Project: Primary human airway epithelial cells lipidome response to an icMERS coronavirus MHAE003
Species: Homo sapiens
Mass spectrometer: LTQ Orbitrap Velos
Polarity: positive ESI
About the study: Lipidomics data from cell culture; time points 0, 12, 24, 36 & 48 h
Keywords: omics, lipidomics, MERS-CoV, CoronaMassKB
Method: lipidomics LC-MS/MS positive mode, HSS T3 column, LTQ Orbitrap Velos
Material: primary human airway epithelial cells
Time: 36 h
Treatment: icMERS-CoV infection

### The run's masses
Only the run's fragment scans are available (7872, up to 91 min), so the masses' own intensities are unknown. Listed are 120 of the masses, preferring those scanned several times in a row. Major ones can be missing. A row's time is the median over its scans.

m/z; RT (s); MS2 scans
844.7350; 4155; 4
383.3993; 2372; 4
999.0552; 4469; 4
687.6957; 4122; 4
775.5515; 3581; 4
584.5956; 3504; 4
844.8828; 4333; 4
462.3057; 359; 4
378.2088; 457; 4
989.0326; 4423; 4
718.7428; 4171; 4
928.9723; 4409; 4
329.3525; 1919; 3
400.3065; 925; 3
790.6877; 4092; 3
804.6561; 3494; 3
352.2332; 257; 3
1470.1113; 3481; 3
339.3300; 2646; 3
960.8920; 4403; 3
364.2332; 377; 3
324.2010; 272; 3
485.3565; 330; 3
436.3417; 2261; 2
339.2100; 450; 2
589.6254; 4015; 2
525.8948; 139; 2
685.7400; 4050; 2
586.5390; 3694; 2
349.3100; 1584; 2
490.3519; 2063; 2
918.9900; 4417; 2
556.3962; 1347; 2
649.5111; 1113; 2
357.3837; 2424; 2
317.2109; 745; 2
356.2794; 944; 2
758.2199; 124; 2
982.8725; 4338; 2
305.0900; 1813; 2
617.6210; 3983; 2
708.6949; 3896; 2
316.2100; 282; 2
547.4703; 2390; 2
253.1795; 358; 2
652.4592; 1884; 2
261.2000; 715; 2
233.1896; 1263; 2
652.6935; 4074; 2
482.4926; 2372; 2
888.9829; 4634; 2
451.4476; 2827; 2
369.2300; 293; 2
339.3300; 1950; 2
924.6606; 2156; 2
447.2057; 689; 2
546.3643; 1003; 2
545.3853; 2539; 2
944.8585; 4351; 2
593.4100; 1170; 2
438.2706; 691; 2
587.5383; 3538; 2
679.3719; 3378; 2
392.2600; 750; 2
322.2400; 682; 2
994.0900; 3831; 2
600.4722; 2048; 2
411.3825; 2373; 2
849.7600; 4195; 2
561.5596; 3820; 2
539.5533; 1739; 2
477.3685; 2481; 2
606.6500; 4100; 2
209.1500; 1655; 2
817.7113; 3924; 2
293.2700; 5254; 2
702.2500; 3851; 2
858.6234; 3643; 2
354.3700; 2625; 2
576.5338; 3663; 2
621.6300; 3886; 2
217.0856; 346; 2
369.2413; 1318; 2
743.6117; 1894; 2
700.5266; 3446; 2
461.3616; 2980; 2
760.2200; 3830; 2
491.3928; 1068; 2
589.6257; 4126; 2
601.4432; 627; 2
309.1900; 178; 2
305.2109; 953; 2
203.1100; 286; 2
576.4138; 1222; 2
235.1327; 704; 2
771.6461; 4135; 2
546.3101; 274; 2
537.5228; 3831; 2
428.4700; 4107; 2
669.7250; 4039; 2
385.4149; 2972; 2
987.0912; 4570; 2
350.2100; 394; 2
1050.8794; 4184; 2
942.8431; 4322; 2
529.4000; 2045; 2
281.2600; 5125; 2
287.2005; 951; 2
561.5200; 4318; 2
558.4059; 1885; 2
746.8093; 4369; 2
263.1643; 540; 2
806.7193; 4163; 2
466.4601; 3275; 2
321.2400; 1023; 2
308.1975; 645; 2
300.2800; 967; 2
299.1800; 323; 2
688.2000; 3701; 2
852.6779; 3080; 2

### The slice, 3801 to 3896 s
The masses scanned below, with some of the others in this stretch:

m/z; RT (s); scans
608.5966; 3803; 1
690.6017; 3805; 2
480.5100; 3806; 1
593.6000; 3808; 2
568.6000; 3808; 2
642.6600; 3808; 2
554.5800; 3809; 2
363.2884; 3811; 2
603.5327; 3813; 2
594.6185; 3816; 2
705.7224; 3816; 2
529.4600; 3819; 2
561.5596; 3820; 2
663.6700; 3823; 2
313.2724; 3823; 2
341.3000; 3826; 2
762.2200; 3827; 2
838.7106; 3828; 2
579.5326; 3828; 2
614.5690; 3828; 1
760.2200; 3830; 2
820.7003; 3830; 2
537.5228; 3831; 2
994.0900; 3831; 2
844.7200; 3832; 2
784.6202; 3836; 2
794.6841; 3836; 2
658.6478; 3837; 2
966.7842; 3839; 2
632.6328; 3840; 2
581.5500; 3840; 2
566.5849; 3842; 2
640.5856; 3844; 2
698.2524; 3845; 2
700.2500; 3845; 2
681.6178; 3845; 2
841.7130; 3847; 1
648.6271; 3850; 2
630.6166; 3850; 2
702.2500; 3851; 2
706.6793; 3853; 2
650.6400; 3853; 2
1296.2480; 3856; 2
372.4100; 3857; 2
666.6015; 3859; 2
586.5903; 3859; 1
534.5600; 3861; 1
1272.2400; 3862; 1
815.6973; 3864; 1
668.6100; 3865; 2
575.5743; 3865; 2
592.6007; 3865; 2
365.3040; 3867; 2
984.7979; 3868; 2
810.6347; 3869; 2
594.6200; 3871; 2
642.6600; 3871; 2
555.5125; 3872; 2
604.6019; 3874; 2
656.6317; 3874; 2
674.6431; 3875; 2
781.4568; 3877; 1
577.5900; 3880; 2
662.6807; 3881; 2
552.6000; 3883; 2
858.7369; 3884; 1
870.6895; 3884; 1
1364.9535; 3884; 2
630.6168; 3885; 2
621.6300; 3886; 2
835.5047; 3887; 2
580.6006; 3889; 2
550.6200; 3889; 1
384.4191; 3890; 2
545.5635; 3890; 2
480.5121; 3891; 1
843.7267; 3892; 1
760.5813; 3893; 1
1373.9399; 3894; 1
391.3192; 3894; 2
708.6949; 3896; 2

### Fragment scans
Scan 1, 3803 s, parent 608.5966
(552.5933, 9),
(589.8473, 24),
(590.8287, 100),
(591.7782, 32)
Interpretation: Composition C39H78NO3+; not identified further. This scan alone may not settle the call.

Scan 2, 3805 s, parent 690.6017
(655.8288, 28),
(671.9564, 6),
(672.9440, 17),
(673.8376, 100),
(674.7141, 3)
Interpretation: Composition C43H80NO5+; not identified further. This scan alone may not settle the call. Some main peaks are unassigned, so the spectrum may be mixed.

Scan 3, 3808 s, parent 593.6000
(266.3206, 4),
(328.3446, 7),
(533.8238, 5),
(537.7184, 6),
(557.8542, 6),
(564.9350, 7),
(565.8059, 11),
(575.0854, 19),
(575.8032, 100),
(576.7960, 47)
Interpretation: Composition C38H77N2O2+; not identified further. This scan alone may not settle the call.

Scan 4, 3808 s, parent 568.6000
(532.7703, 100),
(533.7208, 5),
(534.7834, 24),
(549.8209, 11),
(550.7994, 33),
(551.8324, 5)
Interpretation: Reads as inorganic or metal-containing ion. Estimated probability 0.80.

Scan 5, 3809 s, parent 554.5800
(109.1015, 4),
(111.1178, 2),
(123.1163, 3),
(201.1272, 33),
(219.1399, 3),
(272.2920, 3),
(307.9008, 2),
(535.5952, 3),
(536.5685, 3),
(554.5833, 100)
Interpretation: Losses from the precursor: H2O to 536.5685. Low-mass fragments fit 123.1163 C9H15+, 111.1178 C8H15+, 109.1015 C8H13+. No confident formula. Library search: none.

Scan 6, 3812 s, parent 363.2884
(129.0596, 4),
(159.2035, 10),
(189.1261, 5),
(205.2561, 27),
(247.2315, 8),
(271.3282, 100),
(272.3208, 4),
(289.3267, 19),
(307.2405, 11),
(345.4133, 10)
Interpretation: Composition C23H39O3+; not identified further. This scan alone may not settle the call. Some main peaks are unassigned, so the spectrum may be mixed.

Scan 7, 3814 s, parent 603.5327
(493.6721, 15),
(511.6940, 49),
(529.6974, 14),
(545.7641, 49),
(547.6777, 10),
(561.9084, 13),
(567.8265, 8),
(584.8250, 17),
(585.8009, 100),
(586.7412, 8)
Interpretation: Composition C39H71O4+; not identified further. This scan alone may not settle the call.

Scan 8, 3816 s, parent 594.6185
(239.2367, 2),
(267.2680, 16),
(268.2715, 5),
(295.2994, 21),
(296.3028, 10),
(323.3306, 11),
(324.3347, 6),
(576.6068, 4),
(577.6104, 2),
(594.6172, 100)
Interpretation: Losses from the precursor: H2O to 576.6068. Candidate ion formulas, none certain: C39H80NO2+ 0.87. If right, neutral C39H79NO2, [M+H]+. Assuming C39H80NO2+: fragments: 576.6068 C39H78NO+, 323.3306 C22H43O+, 295.2994 C20H39O+, 267.2680 C18H35O+, 239.2367 C16H31O+. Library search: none.

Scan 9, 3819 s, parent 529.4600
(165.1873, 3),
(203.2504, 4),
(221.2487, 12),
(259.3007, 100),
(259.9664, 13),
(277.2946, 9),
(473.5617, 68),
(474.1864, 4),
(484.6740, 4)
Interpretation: Composition C35H61O3+; not identified further. This scan alone may not settle the call. Some main peaks are unassigned, so the spectrum may be mixed.

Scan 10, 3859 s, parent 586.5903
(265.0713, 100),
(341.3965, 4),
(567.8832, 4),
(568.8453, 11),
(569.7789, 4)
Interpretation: Best ion formula, uncertain: C40H76NO+. This ion alone may not settle the call.

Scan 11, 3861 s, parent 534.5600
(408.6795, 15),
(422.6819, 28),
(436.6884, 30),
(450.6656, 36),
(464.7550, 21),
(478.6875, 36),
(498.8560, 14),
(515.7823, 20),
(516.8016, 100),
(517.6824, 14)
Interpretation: Best ion formula, uncertain: C36H72NO+. This scan alone may not settle the call.

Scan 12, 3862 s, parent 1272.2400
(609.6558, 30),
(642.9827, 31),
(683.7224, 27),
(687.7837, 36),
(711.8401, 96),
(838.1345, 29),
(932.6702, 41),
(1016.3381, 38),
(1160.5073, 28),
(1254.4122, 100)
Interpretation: Best ion formula, uncertain: C82H163N2O6+. This ion alone may not settle the call. Some main peaks are unassigned, so the spectrum may be mixed.

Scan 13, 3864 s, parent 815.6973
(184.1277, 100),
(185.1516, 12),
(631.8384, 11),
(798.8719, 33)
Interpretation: Best ion formula, uncertain: C47H96N2O6P+. Some main peaks are unassigned, so the spectrum may be mixed.

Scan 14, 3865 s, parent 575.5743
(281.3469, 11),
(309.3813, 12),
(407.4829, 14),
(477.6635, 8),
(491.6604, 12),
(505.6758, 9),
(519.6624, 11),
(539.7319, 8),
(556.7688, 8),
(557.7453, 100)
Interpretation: Composition C39H75O2+; not identified further. This ion alone may not settle the call. Some main peaks are unassigned, so the spectrum may be mixed.

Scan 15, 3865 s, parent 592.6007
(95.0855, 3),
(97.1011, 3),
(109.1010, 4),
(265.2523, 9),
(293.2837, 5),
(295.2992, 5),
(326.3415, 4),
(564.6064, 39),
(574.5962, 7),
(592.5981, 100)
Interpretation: Likely formula C39H77NO2 ([M+H]+, ion C39H78NO2+). Estimated probability 0.72.
Annotated peaks:
- 592.5981 C39H78NO2+ (precursor)
- 564.6064 C38H78NO+ (loss of CO)
- 326.3415 C21H44NO+
- 295.2992 C20H39O+
- 293.2837 C20H37O+
- 265.2523 C18H33O+
- 109.1010 C8H13+
- 97.1011 C7H13+
- 95.0855 C7H11+

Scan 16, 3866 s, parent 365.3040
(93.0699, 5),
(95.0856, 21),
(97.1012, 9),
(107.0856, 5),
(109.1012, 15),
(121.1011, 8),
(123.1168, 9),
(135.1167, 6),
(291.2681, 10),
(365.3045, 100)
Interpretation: Tentatively the lipid MG 20:2 (C23H42O4, [M+H-H2O]+). Estimated probability 0.50.
Annotated peaks:
- 365.3045 C23H41O3+ (precursor)
- 291.2681 C20H35O+ (loss of C3H6O2)
- 135.1167 C10H15+
- 123.1168 C9H15+
- 121.1011 C9H13+
- 109.1012 C8H13+
- 107.0856 C8H11+
- 97.1012 C7H13+
- 95.0856 C7H11+
- 93.0699 C7H9+

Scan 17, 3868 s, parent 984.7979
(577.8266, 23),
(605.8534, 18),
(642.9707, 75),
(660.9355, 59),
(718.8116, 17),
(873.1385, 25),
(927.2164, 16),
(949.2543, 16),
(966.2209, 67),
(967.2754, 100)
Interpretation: Best ion formula, uncertain: C64H106NO6+. Some main peaks are unassigned, so the spectrum may be mixed.

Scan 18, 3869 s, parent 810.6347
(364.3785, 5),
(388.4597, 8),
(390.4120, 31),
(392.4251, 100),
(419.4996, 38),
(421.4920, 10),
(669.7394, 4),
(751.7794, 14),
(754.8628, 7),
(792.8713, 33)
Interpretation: Best ion formula, uncertain: C47H89NO7P+. Estimated probability 0.59.
Annotated peaks:
- 392.4251 C27H54N+
- 390.4120 C27H52N+

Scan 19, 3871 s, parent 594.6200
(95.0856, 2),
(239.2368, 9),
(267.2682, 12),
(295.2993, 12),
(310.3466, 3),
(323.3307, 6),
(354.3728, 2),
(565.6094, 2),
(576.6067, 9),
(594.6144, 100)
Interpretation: Candidate ion formulas, none certain: C39H80NO2+ 0.81. If right, neutral C39H79NO2, [M+H]+. Assuming C39H80NO2+: fragments: 576.6067 C39H78NO+, 354.3728 C23H48NO+, 323.3307 C22H43O+, 310.3466 C21H44N+, 295.2993 C20H39O+, 267.2682 C18H35O+, 239.2368 C16H31O+, 95.0856 C7H11+. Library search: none.

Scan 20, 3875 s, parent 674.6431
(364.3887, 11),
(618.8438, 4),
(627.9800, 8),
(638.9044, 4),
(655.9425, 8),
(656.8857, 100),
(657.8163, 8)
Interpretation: Composition C44H84NO3+; not identified further. This scan alone may not settle the call.

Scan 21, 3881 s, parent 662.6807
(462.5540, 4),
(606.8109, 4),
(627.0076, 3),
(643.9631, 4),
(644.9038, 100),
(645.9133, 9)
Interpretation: Reads as inorganic or metal-containing ion. This scan alone may not settle the call. Estimated probability 0.71.

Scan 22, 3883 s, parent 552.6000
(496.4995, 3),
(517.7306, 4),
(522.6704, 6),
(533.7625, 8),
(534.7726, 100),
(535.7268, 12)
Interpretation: Reads as inorganic or metal-containing ion. This scan alone may not settle the call. Estimated probability 0.78.

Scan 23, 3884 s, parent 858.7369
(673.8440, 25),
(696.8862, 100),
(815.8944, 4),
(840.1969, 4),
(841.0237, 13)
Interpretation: Best ion formula, uncertain: C50H100NO9+. Some main peaks are unassigned, so the spectrum may be mixed.

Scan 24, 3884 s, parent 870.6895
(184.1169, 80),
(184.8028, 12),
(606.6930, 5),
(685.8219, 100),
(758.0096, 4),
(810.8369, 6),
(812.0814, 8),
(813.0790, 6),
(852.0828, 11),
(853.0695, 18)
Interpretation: Best ion formula, uncertain: C50H97NO8P+. This scan alone may not settle the call. Some main peaks are unassigned, so the spectrum may be mixed.

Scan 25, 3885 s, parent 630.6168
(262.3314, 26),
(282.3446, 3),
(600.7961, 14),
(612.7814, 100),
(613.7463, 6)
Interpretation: Reads as inorganic or metal-containing ion. Estimated probability 0.80.

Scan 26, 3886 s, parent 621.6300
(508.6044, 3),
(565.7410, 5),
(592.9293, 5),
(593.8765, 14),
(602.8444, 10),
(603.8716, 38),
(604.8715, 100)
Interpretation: Reads as inorganic or metal-containing ion. Estimated probability 0.80.

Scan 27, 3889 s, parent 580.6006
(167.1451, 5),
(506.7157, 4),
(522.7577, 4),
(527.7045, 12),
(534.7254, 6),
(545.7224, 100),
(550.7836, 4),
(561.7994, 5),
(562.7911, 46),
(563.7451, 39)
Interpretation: Composition C38H78NO2+; not identified further. This scan alone may not settle the call. Some main peaks are unassigned, so the spectrum may be mixed.

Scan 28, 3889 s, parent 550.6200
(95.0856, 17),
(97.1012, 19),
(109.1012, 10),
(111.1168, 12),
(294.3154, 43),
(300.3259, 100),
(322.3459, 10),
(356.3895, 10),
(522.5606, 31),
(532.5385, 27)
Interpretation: Low-mass fragments fit 111.1168 C8H15+, 109.1012 C8H13+, 97.1012 C7H13+, 95.0856 C7H11+. No confident formula. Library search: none.

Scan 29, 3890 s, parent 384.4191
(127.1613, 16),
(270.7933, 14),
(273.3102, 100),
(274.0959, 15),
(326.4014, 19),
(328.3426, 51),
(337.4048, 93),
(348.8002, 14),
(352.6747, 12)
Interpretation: Composition C25H54NO+; not identified further. This scan alone may not settle the call. Some main peaks are unassigned, so the spectrum may be mixed.

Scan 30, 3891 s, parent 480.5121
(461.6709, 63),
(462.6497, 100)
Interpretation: Best ion formula, uncertain: C32H66NO+. This scan alone may not settle the call.

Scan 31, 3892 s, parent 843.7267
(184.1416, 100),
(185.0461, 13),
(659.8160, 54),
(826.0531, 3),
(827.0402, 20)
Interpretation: Best ion formula, uncertain: C49H100N2O6P+. This scan alone may not settle the call. Some main peaks are unassigned, so the spectrum may be mixed.

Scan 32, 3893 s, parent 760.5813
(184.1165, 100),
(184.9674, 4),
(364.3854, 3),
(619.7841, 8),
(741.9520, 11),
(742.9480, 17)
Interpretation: Best ion formula, uncertain: C42H83NO8P+. This scan alone may not settle the call. Some main peaks are unassigned, so the spectrum may be mixed.

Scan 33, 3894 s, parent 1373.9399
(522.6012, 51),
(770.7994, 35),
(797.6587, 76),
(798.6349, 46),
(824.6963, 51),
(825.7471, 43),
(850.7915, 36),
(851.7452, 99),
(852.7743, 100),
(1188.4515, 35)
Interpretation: Best ion formula, uncertain: C75H139O17P2+. This ion alone may not settle the call. Some main peaks are unassigned, so the spectrum may be mixed.

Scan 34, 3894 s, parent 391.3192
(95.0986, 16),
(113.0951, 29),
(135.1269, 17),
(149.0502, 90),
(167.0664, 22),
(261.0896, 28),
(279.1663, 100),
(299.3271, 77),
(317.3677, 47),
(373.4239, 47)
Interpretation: Composition C25H43O3+; not identified further. This scan alone may not settle the call. Some main peaks are unassigned, so the spectrum may be mixed.

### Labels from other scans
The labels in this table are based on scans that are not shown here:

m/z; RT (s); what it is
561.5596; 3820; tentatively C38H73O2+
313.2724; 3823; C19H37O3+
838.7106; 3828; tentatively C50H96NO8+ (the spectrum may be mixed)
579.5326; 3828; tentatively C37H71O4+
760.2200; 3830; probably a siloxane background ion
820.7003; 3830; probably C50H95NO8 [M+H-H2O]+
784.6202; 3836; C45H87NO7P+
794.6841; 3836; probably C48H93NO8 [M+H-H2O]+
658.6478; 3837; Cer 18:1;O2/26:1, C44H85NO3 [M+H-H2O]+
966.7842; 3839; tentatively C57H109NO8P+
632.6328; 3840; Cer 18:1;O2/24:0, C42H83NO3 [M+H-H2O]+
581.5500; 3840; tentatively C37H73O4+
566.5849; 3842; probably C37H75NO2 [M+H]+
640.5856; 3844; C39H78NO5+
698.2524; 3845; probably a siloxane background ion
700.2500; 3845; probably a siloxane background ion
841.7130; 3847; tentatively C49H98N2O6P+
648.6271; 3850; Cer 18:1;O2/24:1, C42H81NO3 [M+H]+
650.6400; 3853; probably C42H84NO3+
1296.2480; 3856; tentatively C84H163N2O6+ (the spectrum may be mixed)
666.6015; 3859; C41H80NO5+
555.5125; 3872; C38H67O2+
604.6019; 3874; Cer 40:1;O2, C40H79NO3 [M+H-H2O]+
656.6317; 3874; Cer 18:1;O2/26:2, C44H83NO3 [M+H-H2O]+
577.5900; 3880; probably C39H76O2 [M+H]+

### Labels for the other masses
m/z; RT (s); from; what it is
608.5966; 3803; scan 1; probably C39H78NO3+
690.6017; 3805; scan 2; probably C43H80NO5+ (the spectrum may be mixed)
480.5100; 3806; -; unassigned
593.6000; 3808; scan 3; probably C38H77N2O2+
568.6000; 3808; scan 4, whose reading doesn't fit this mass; unassigned
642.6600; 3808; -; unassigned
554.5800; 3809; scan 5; unassigned
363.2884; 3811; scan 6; probably C23H39O3+ (the spectrum may be mixed)
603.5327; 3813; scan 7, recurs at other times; probably C39H71O4+ (perhaps background, or a peak's tail)
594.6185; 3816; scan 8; unassigned
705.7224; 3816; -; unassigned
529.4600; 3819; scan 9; probably C35H61O3+ (the spectrum may be mixed)
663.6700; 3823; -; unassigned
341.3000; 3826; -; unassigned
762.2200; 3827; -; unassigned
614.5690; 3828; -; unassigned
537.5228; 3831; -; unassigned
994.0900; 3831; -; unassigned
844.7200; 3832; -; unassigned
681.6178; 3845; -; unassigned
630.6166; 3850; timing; probably [M+H-H2O]+ of the molecule that gives 648.6271 (Cer 18:1;O2/24:1)
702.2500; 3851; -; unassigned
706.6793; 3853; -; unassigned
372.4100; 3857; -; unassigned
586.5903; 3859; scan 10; tentatively C40H76NO+
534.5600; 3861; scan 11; tentatively C36H72NO+
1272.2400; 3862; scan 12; tentatively C82H163N2O6+ (the spectrum may be mixed)
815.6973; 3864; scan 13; tentatively C47H96N2O6P+ (the spectrum may be mixed)
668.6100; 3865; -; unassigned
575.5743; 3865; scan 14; probably C39H75O2+ (the spectrum may be mixed)
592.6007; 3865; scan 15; probably C39H77NO2 [M+H]+
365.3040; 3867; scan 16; tentatively MG 20:2, C23H42O4 [M+H-H2O]+
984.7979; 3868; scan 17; tentatively C64H106NO6+ (the spectrum may be mixed)
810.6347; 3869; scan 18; tentatively C47H89NO7P+
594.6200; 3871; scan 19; unassigned
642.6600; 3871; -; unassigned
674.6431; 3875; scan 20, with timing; probably [M+H]+ of the molecule that gives 656.6317 (Cer 18:1;O2/26:2)
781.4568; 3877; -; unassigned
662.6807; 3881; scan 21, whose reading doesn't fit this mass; unassigned
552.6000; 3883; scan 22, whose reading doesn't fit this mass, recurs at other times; unassigned (perhaps background, or a peak's tail)
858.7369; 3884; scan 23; tentatively C50H100NO9+ (the spectrum may be mixed)
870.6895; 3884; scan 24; tentatively C50H97NO8P+ (the spectrum may be mixed)
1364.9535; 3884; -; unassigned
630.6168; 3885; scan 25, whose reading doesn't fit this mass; unassigned
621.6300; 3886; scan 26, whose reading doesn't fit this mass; unassigned
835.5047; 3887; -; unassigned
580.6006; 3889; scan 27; probably C38H78NO2+ (the spectrum may be mixed)
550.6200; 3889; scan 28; unassigned
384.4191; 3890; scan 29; probably C25H54NO+ (the spectrum may be mixed)
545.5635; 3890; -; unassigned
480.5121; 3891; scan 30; tentatively C32H66NO+
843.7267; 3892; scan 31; tentatively C49H100N2O6P+ (the spectrum may be mixed)
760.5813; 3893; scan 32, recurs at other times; tentatively C42H83NO8P+ (the spectrum may be mixed) (perhaps background, or a peak's tail)
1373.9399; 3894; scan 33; tentatively C75H139O17P2+ (the spectrum may be mixed)
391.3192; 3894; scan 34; probably C25H43O3+ (the spectrum may be mixed)
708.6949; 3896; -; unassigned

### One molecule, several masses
- At 3850 s, 2 masses probably come from one molecule, Cer 18:1;O2/24:1 (C42H81NO3): 648.6271 [M+H]+ and 630.6166 [M+H-H2O]+.
- At 3874 s, 2 masses probably come from one molecule, Cer 18:1;O2/26:2 (C44H83NO3): 656.6317 [M+H-H2O]+ and 674.6431 [M+H]+.